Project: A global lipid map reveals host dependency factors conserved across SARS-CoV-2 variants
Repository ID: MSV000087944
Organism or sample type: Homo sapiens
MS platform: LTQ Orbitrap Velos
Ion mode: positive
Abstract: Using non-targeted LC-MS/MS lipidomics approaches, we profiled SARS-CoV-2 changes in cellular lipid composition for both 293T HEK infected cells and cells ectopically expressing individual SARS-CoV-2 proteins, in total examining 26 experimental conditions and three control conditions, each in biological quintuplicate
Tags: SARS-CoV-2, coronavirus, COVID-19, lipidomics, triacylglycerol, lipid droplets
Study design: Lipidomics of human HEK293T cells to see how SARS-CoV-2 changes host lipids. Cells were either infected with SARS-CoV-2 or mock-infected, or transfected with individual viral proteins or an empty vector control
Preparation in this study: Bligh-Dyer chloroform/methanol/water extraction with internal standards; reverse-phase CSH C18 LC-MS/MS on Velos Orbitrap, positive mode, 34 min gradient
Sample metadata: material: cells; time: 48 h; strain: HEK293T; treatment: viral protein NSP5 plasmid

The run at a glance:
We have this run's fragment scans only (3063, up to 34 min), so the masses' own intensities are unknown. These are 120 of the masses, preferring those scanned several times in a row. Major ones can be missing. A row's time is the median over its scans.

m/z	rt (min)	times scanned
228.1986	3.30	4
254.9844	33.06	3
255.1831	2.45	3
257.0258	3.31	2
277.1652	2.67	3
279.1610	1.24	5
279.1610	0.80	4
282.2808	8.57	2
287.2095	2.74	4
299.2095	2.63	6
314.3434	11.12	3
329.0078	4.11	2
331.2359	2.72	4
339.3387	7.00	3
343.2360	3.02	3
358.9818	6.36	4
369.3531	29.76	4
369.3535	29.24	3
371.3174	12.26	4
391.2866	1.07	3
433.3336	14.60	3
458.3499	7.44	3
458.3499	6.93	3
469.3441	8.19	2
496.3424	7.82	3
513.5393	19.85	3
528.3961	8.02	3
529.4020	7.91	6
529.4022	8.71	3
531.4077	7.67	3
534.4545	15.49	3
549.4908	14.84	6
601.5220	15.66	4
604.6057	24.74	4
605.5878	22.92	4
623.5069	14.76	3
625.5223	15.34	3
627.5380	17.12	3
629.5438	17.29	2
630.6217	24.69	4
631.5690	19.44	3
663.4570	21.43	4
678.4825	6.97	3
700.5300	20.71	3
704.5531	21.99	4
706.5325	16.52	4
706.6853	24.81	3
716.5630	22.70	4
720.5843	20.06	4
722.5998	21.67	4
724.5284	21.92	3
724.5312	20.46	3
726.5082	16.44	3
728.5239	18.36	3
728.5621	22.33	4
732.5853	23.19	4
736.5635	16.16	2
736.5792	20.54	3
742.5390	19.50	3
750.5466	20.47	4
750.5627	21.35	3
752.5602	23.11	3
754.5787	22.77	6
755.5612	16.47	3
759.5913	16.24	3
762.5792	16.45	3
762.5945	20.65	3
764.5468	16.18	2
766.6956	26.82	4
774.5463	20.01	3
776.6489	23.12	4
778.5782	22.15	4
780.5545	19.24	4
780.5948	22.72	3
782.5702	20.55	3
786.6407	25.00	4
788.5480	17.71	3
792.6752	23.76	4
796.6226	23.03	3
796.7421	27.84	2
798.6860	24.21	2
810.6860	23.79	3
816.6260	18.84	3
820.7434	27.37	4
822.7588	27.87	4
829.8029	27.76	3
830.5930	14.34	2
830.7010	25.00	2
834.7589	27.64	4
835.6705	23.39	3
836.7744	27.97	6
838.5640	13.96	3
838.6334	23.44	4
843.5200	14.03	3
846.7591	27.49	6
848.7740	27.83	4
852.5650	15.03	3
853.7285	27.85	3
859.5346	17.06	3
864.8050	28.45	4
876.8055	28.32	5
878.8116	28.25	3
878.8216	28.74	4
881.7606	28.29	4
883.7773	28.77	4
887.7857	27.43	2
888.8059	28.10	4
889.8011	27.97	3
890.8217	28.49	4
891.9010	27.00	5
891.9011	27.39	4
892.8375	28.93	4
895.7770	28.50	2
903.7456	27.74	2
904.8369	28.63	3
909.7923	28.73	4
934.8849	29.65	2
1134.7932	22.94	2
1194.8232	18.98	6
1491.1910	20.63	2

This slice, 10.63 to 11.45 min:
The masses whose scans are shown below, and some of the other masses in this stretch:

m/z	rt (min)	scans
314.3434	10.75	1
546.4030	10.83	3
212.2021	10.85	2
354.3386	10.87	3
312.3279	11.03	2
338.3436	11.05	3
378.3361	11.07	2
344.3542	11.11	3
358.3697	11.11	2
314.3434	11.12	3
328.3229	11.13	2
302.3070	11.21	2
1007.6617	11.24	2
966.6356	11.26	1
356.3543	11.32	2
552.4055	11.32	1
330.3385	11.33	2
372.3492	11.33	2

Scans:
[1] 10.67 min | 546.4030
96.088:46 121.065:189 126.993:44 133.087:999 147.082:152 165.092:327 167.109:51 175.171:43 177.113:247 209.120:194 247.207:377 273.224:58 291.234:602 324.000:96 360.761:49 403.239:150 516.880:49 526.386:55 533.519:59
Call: Tentatively CCCCCCCCCc1ccc(OCCOCCOCCOCCOCCOCCOCCO)cc1 or a related isomer (C29H52O8, [M+NH4]+). Confidence 0.51.
Possible structures for C29H52O8 [M+NH4]+ (probability):
CCCCCCCCCc1ccc(OCCOCCOCCOCCOCCOCCOCCO)cc1, p=0.21
CCCCCCC(C)(C)c1ccc(OCCOCCOCCOCCOCCOCCOCCO)cc1, p=0.17
not listed, p=0.62
Assigned peaks:
291.234 C19H31O2+
247.207 C17H27O+
167.109 C10H15O2+
165.092 C10H13O2+
147.082 C10H11O+
121.065 C8H9O+

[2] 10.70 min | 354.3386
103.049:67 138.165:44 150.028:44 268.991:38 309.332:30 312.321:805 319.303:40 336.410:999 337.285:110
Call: Tentative composition C22H44NO2+. This scan alone may not settle the call. Some main peaks are unassigned, so the spectrum may be mixed.

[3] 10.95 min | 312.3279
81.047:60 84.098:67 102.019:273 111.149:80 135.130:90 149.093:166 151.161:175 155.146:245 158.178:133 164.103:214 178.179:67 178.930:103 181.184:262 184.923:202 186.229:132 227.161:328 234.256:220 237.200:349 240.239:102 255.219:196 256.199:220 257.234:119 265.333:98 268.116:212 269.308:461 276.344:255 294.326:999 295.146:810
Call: The ion is C20H42NO+. This scan alone may not settle the call. Some main peaks are unassigned, so the spectrum may be mixed.

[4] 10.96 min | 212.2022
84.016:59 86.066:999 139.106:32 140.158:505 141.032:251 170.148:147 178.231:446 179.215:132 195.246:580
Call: Tentative composition C13H26NO+. This scan alone may not settle the call. Some main peaks are unassigned, so the spectrum may be mixed.

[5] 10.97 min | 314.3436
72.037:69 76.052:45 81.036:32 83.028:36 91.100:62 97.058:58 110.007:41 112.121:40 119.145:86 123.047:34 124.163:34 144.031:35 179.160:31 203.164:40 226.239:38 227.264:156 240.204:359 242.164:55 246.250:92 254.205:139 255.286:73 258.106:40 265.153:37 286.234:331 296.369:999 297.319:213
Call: Tentative composition C20H44NO+. This scan alone may not settle the call. Some main peaks are unassigned, so the spectrum may be mixed.

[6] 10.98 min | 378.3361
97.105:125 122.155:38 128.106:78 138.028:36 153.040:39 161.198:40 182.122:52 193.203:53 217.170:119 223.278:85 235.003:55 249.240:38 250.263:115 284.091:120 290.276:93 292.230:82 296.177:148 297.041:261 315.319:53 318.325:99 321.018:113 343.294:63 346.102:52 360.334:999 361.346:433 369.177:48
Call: The ion is C22H45NNaO2+. This ion alone may not settle the call. Some main peaks are unassigned, so the spectrum may be mixed.

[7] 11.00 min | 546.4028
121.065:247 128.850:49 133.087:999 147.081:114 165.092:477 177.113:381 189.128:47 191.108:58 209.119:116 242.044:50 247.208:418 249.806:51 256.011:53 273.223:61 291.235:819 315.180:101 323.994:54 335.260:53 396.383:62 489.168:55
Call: Tentatively CCCCCCCCCc1ccc(OCCOCCOCCOCCOCCOCCOCCO)cc1 or a related isomer (C29H52O8, [M+NH4]+). Confidence 0.51.
Possible structures for C29H52O8 [M+NH4]+ (probability):
CCCCCCCCCc1ccc(OCCOCCOCCOCCOCCOCCOCCO)cc1, p=0.21
CCCCCCC(C)(C)c1ccc(OCCOCCOCCOCCOCCOCCOCCO)cc1, p=0.17
not listed, p=0.62
Assigned peaks:
291.235 C19H31O2+
273.223 C19H29O+
247.208 C17H27O+
209.119 C12H17O3+
191.108 C12H15O2+
189.128 C13H17O+
165.092 C10H13O2+
147.081 C10H11O+
121.065 C8H9O+

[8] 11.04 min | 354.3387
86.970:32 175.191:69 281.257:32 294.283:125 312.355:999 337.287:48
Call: Tentative composition C22H44NO2+. Some main peaks are unassigned, so the spectrum may be mixed.

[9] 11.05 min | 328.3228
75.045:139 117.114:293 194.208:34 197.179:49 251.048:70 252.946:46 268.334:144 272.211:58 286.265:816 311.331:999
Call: Tentative composition C20H42NO2+. Some main peaks are unassigned, so the spectrum may be mixed.

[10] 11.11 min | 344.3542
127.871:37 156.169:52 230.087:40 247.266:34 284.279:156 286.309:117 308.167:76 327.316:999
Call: The ion is C21H46NO2+.

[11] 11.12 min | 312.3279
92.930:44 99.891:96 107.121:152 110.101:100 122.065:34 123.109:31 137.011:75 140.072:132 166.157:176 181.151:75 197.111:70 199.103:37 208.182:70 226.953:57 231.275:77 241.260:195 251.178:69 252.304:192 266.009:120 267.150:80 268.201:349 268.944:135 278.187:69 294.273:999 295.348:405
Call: Tentative composition C20H42NO+. This scan alone may not settle the call. Some main peaks are unassigned, so the spectrum may be mixed.

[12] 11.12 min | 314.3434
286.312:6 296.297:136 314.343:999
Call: Tentative composition C20H44NO+.

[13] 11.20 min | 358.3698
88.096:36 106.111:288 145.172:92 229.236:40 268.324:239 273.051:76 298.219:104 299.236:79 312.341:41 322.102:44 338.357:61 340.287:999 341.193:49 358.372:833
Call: Tentative composition C22H48NO2+. This scan alone may not settle the call.

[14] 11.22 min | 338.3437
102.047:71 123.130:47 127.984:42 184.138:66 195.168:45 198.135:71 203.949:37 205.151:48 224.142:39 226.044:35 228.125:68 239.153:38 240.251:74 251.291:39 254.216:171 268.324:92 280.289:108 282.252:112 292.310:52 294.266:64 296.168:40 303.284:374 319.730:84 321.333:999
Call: Tentative composition C22H44NO+. This scan alone may not settle the call. Some main peaks are unassigned, so the spectrum may be mixed.

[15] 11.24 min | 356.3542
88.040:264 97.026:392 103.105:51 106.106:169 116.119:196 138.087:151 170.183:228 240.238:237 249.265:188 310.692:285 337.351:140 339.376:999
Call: The ion is C22H46NO2+. Some main peaks are unassigned, so the spectrum may be mixed.

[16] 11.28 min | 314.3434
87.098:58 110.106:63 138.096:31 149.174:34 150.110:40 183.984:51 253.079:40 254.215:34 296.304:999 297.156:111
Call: Tentative composition C20H44NO+. This scan alone may not settle the call. Some main peaks are unassigned, so the spectrum may be mixed.

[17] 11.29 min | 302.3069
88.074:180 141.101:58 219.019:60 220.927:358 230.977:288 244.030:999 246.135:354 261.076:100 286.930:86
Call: The ion is C18H40NO2+. Some main peaks are unassigned, so the spectrum may be mixed.

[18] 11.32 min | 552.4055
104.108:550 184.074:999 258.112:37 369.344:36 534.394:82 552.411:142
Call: Fragments are those of a lysophosphatidylcholine. Mass fits LPC 20:0, C28H58NO7P, as [M+H]+.
Assigned peaks:
552.411 C28H59NO7P+ precursor
534.394 C28H57NO6P+ (H2O lost)
184.074 C5H15NO4P+
104.108 C5H14NO+

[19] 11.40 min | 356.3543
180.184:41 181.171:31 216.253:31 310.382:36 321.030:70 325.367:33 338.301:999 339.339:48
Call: Tentative composition C22H46NO2+. Some main peaks are unassigned, so the spectrum may be mixed.

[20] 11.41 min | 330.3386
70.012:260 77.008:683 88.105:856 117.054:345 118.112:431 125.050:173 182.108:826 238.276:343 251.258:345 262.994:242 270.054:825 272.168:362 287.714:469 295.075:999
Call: Tentative composition C20H44NO2+. Some main peaks are unassigned, so the spectrum may be mixed.

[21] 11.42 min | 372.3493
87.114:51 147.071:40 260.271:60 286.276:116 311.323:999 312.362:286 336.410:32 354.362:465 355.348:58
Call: Tentative composition C22H46NO3+. Some main peaks are unassigned, so the spectrum may be mixed.

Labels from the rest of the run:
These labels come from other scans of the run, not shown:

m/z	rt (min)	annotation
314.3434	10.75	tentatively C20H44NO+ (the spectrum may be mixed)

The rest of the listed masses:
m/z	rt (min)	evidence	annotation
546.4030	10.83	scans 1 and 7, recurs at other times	tentatively CCCCCCCCCc1ccc(OCCOCCOCCOCCOCCOCCOCCO)cc1 or an isomer, C29H52O8 [M+NH4]+, usually a lab contaminant (perhaps background, or a peak's tail)
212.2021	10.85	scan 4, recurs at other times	tentatively C13H26NO+ (the spectrum may be mixed) (perhaps background, or a peak's tail)
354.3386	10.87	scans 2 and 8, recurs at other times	tentatively C22H44NO2+ (the spectrum may be mixed) (perhaps background, or a peak's tail)
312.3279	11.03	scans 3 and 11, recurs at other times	probably C20H42NO+ (the spectrum may be mixed) (perhaps background, or a peak's tail)
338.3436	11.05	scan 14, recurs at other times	tentatively C22H44NO+ (the spectrum may be mixed) (perhaps background, or a peak's tail)
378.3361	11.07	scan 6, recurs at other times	probably C22H45NNaO2+ (the spectrum may be mixed) (perhaps background, or a peak's tail)
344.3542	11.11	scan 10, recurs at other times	probably C21H46NO2+ (perhaps background, or a peak's tail)
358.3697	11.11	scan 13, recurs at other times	tentatively C22H48NO2+ (perhaps background, or a peak's tail)
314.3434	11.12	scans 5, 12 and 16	tentatively C20H44NO+ (the spectrum may be mixed)
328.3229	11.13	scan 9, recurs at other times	tentatively C20H42NO2+ (the spectrum may be mixed) (perhaps background, or a peak's tail)
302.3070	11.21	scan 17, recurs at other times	probably C18H40NO2+ (the spectrum may be mixed) (perhaps background, or a peak's tail)
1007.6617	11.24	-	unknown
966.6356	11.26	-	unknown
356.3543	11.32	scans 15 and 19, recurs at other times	probably C22H46NO2+ (the spectrum may be mixed) (perhaps background, or a peak's tail)
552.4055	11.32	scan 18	LPC 20:0, C28H58NO7P [M+H]+
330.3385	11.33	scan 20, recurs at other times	tentatively C20H44NO2+ (the spectrum may be mixed) (perhaps background, or a peak's tail)
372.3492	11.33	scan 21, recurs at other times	tentatively C22H46NO3+ (the spectrum may be mixed) (perhaps background, or a peak's tail)